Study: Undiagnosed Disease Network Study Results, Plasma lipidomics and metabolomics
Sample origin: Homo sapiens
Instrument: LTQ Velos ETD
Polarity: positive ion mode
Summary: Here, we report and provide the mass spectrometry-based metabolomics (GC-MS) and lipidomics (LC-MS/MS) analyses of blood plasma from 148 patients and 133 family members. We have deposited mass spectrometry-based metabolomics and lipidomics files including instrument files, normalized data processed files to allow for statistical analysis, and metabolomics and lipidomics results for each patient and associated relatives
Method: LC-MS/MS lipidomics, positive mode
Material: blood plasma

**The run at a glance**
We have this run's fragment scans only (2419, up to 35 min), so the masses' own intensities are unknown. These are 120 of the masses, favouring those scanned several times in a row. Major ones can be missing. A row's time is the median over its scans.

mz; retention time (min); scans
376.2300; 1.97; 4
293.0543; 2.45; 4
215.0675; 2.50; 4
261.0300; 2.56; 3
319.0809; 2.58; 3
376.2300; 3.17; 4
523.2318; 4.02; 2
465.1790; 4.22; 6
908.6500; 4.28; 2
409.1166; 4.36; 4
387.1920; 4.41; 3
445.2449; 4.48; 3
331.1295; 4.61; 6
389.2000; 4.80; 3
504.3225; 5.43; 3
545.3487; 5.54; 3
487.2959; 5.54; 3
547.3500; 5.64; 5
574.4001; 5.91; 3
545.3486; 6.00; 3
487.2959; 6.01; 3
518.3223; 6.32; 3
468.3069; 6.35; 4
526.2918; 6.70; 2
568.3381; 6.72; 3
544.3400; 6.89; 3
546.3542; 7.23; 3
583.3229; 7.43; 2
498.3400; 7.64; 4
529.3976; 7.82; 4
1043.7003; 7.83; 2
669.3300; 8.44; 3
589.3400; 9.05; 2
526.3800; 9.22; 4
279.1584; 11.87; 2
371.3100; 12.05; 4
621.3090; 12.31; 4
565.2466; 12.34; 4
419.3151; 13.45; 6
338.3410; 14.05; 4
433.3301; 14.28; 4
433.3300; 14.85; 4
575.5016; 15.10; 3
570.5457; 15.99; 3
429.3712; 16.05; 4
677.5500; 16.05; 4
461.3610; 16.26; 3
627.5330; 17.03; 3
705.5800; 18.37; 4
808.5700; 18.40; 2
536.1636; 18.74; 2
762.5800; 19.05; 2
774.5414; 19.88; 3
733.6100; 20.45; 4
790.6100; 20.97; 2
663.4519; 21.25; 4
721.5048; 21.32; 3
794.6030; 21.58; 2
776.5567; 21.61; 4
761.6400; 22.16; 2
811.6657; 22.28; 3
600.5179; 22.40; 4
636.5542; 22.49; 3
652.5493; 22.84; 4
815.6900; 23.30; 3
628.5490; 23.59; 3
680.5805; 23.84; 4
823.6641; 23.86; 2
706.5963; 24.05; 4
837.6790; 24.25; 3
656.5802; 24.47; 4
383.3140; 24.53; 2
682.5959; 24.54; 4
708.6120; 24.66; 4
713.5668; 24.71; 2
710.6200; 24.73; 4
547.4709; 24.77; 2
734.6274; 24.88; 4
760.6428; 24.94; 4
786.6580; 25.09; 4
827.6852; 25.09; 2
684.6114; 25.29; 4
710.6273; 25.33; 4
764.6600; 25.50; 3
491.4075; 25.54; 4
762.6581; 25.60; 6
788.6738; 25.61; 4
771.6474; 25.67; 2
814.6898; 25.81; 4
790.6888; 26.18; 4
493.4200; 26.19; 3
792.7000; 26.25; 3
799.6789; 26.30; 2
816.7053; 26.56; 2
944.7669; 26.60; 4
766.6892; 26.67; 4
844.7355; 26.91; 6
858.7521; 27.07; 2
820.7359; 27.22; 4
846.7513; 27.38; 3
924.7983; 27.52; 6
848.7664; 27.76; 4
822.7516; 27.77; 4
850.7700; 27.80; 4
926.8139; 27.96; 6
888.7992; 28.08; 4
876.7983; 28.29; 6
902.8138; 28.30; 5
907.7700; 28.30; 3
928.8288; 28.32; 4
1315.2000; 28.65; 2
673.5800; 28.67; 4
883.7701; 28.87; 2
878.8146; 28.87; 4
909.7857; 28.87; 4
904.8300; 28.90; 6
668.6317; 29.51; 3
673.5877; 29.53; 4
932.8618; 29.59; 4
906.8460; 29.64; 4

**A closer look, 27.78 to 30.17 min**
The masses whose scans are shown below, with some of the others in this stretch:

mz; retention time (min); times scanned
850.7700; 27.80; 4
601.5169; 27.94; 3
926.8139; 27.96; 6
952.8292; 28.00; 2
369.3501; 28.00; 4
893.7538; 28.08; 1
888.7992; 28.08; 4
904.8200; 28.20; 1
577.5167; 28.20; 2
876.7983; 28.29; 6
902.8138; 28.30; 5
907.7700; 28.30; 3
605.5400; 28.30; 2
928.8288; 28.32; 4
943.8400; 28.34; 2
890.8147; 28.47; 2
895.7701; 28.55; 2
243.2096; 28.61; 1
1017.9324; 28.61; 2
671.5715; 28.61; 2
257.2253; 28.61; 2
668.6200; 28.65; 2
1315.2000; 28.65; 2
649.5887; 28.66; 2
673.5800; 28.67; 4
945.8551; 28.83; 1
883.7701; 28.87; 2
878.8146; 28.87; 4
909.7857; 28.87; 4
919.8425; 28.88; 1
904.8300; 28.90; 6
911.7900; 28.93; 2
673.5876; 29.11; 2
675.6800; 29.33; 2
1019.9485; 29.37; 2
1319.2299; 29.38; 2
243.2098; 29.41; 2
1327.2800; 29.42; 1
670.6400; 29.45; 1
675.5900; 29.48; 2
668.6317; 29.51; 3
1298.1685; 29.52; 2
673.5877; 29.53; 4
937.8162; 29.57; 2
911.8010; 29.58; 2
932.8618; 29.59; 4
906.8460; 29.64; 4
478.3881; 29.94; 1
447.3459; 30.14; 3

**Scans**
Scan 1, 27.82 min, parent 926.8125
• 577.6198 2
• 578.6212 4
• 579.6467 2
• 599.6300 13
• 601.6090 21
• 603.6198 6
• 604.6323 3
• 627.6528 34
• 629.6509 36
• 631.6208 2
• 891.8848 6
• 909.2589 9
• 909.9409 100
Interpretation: Tentative composition C59H108NO6+.

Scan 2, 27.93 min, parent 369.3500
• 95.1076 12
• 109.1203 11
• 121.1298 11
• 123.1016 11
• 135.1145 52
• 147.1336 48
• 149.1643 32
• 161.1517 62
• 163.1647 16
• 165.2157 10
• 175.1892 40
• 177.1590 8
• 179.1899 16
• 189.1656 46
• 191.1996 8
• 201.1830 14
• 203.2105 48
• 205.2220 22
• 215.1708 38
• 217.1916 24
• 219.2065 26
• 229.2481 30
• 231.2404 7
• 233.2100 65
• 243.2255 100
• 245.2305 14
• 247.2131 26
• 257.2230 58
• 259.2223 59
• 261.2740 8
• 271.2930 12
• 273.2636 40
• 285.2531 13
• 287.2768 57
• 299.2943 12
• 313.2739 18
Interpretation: Tentative composition C27H45+. This scan alone may not settle the call. Some main peaks are unassigned, so the spectrum may be mixed.

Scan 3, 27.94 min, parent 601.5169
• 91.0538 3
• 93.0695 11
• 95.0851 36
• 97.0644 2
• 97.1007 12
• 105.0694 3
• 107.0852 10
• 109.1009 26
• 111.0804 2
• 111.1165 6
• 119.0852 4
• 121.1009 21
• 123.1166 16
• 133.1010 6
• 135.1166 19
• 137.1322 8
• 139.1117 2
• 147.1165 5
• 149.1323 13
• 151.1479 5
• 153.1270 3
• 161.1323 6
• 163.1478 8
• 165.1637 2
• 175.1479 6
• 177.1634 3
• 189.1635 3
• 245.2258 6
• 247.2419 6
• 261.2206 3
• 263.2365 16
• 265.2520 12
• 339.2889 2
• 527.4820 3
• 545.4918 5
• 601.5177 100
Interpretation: Tentative composition C39H69O4+.
Peak assignments:
  601.5177 = C39H69O4+ precursor
  545.4918 = C36H65O3+ loss of C3H4O
  527.4820 = C36H63O2+ loss of C3H6O2
  339.2889 = C21H39O3+
  265.2520 = C18H33O+
  263.2365 = C18H31O+
  261.2206 = C18H29O+
  247.2419 = C18H31+
  245.2258 = C18H29+
  189.1635 = C14H21+
  177.1634 = C13H21+
  175.1479 = C13H19+
  165.1637 = C12H21+
  163.1478 = C12H19+
  161.1323 = C12H17+
  153.1270 = C10H17O+
  151.1479 = C11H19+
  149.1323 = C11H17+
  147.1165 = C11H15+
  139.1117 = C9H15O+
  137.1322 = C10H17+
  135.1166 = C10H15+
  133.1010 = C10H13+
  123.1166 = C9H15+
  121.1009 = C9H13+
  119.0852 = C9H11+
  111.1165 = C8H15+
  111.0804 = C7H11O+
  109.1009 = C8H13+
  107.0852 = C8H11+
  105.0694 = C8H9+
  97.1007 = C7H13+
  97.0644 = C6H9O+
  95.0851 = C7H11+
  93.0695 = C7H9+
  91.0538 = C7H7+

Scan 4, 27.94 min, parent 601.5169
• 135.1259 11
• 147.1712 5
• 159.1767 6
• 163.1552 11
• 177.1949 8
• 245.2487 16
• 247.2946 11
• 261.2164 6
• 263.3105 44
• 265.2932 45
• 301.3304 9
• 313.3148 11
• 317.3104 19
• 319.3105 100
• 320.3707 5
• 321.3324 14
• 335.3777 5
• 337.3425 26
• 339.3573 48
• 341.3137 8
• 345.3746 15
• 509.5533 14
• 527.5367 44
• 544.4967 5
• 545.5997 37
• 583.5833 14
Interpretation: Tentative composition C39H69O4+. This scan alone may not settle the call.

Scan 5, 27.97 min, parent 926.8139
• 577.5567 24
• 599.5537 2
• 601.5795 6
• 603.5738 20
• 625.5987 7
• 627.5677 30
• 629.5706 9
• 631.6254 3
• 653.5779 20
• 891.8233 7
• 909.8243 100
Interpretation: Tentative composition C59H108NO6+. Some main peaks are unassigned, so the spectrum may be mixed.

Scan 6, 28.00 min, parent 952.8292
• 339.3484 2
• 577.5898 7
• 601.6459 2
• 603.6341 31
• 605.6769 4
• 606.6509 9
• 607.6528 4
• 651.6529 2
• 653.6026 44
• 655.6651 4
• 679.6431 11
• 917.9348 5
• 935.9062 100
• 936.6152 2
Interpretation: Ion formula C61H110NO6+; adduct and structure open. This scan alone may not settle the call. Some main peaks are unassigned, so the spectrum may be mixed.

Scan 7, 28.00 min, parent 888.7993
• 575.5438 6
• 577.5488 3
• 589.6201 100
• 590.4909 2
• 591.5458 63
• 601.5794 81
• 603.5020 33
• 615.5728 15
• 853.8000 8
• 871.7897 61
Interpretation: Tentative composition C56H106NO6+.

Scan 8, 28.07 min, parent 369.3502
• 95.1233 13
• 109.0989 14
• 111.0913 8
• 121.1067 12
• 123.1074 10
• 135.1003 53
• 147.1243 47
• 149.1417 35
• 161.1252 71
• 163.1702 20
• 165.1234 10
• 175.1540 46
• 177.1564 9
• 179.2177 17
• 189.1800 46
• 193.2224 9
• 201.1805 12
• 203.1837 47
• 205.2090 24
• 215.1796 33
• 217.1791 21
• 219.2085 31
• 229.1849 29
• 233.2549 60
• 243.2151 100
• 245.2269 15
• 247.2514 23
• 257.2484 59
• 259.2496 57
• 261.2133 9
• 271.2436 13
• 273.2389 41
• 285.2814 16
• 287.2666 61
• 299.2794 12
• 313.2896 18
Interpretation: Tentative composition C27H45+. This scan alone may not settle the call. Some main peaks are unassigned, so the spectrum may be mixed.

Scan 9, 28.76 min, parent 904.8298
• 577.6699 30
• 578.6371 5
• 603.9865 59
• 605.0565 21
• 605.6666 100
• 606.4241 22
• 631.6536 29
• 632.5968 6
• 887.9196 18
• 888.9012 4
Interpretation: Tentative composition C57H110NO6+.

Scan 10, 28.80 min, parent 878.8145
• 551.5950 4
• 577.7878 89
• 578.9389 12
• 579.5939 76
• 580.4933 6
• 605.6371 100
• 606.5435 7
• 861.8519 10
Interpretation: Tentative composition C55H108NO6+.

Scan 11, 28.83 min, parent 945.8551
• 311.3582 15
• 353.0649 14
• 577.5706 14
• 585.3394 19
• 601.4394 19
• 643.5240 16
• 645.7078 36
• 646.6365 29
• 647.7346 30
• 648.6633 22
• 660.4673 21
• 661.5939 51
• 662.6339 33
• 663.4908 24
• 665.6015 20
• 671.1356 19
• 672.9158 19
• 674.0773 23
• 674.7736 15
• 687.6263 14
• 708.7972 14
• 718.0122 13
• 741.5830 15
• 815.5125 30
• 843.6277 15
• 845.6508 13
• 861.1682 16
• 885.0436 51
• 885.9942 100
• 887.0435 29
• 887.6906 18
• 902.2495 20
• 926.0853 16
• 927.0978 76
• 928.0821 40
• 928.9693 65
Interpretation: Tentative composition C59H113N2O6+. This ion alone may not settle the call.

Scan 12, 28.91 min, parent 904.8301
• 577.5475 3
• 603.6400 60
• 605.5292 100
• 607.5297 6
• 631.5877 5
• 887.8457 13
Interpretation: Tentative composition C57H110NO6+. Some main peaks are unassigned, so the spectrum may be mixed.

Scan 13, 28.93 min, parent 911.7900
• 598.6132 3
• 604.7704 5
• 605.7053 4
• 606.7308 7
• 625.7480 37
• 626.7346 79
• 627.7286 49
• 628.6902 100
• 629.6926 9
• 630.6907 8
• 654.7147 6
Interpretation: Tentative composition C57H106NaO6+. What was isolated is the M+2 isotope of that ion.

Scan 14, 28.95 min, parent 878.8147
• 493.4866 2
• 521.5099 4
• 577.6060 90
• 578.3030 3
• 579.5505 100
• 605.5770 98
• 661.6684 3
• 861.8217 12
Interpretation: Tentative composition C55H108NO6+. This scan alone may not settle the call.

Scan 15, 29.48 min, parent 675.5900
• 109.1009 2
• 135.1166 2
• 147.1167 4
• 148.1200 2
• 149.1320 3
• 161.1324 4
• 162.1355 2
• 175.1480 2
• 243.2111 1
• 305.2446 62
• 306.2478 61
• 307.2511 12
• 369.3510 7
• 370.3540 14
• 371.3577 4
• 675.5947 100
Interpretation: Fragments with one fitting formula: 161.1324 C12H17+, 147.1167 C11H15+. No confident formula. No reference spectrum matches.

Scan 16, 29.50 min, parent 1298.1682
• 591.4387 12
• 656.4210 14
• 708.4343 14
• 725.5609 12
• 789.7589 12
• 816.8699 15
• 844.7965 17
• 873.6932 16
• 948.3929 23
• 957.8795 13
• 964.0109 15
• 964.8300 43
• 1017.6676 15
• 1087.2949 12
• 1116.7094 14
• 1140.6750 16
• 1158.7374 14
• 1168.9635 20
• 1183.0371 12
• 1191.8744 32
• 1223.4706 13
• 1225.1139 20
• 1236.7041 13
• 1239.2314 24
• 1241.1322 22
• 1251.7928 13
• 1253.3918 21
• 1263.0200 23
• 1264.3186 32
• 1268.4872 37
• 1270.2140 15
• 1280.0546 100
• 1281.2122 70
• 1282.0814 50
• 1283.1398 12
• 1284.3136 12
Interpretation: Tentative composition C90H153O4+. This ion alone may not settle the call.

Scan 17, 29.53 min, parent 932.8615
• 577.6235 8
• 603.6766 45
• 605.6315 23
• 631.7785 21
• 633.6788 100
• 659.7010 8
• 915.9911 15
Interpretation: Tentative composition C59H114NO6+.

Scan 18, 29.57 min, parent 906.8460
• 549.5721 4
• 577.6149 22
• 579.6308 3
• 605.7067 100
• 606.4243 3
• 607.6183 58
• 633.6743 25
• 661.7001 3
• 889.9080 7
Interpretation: Tentative composition C57H112NO6+. This scan alone may not settle the call.

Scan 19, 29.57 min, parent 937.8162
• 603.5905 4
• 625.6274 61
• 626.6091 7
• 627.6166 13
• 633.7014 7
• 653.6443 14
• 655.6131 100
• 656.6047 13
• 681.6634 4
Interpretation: Ion formula C59H110NaO6+; adduct and structure open. This scan alone may not settle the call.

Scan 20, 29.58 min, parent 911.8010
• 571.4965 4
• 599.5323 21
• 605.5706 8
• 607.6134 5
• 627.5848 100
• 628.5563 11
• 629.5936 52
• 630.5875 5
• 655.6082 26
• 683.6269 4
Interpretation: Ion formula C57H108NaO6+; adduct and structure open. This scan alone may not settle the call.

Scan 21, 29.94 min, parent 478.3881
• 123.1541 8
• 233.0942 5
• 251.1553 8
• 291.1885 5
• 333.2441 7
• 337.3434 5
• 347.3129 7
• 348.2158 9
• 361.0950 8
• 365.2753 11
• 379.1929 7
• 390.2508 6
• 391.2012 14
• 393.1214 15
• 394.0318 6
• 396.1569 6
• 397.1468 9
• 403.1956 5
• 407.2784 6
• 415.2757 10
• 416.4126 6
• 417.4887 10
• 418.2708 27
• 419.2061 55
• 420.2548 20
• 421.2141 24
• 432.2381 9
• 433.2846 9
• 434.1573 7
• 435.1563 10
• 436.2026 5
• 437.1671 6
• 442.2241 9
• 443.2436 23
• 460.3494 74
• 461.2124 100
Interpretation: Tentative composition C29H52NO4+. This scan alone may not settle the call.

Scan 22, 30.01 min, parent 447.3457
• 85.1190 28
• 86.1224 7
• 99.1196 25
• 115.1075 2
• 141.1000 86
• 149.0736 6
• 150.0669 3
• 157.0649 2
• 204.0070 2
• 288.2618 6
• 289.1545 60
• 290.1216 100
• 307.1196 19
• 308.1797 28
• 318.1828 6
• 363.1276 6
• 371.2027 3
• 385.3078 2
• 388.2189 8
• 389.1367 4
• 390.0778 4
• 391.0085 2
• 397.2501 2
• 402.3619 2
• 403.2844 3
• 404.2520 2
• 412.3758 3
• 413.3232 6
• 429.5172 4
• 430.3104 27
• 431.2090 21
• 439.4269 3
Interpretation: Tentative composition C28H47O4+. This scan alone may not settle the call. Some main peaks are unassigned, so the spectrum may be mixed.

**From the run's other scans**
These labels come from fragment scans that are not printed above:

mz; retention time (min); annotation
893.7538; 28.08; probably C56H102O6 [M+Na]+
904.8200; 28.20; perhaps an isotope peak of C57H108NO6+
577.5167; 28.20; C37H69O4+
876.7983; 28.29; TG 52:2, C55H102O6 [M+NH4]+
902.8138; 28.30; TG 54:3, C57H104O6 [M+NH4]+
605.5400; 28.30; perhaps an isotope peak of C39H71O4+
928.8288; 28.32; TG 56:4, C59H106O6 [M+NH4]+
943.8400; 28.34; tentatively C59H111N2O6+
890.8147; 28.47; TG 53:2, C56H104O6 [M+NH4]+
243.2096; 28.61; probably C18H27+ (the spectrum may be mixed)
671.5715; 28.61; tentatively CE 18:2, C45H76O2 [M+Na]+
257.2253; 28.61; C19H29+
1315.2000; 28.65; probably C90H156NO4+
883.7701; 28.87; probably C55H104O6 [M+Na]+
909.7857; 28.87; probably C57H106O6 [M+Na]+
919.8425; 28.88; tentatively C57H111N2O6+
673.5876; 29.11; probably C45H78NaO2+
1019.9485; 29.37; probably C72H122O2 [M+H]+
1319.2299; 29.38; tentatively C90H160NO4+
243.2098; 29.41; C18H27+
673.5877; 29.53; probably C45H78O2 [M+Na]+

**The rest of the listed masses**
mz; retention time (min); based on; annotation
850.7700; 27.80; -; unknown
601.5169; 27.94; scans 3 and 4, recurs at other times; tentatively C39H69O4+ (perhaps background, or a peak's tail)
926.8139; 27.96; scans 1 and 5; tentatively C59H108NO6+
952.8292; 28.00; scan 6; probably C61H110NO6+ (the spectrum may be mixed)
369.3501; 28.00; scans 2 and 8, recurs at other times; tentatively C27H45+ (the spectrum may be mixed) (perhaps background, or a peak's tail)
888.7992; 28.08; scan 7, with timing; probably [M+NH4]+ of the molecule that gives 893.7538 (C56H102O6)
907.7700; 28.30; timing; probably [M+Na]+ of the molecule that gives 902.8138 (TG 54:3)
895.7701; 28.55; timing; probably [M+Na]+ of the molecule that gives 890.8147 (TG 53:2)
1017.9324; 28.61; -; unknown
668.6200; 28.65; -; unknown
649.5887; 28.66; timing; probably [M+H]+ of the molecule that gives 671.5715 (tentatively CE 18:2)
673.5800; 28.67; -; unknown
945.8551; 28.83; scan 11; tentatively C59H113N2O6+
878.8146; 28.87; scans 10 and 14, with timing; probably [M+NH4]+ of the molecule that gives 883.7701 (C55H104O6)
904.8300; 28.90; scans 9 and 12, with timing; probably [M+NH4]+ of the molecule that gives 909.7857 (C57H106O6)
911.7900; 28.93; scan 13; perhaps an isotope peak of C57H106NaO6+
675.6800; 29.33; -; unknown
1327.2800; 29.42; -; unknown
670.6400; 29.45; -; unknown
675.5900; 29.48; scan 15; unknown
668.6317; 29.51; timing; probably [M+NH4]+ of the molecule that gives 673.5877 (C45H78O2)
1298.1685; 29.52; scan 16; tentatively C90H153O4+
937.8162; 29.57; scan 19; probably C59H110NaO6+
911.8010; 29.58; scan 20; probably C57H108NaO6+
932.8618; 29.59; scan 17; tentatively C59H114NO6+
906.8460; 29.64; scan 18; tentatively C57H112NO6+
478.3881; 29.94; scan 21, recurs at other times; tentatively C29H52NO4+ (perhaps background, or a peak's tail)
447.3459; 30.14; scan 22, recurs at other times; tentatively C28H47O4+ (the spectrum may be mixed) (perhaps background, or a peak's tail)

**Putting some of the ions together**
- At 28.08 min, 2 masses probably come from one molecule, C56H102O6: 893.7538 [M+Na]+ and 888.7992 [M+NH4]+.
- At 28.30 min, 2 masses probably come from one molecule, TG 54:3 (C57H104O6): 902.8138 [M+NH4]+ and 907.7700 [M+Na]+.
- At 28.47 min, 2 masses probably come from one molecule, TG 53:2 (C56H104O6): 890.8147 [M+NH4]+ and 895.7701 [M+Na]+.
- At 28.61 min, 2 masses probably come from one molecule, tentatively CE 18:2 (C45H76O2): 671.5715 [M+Na]+ and 649.5887 [M+H]+.
- At 28.87 min, 2 masses probably come from one molecule, C55H104O6: 883.7701 [M+Na]+ and 878.8146 [M+NH4]+.
- At 28.87 min, 2 masses probably come from one molecule, C57H106O6: 909.7857 [M+Na]+ and 904.8300 [M+NH4]+.
- At 29.53 min, 2 masses probably come from one molecule, C45H78O2: 673.5877 [M+Na]+ and 668.6317 [M+NH4]+.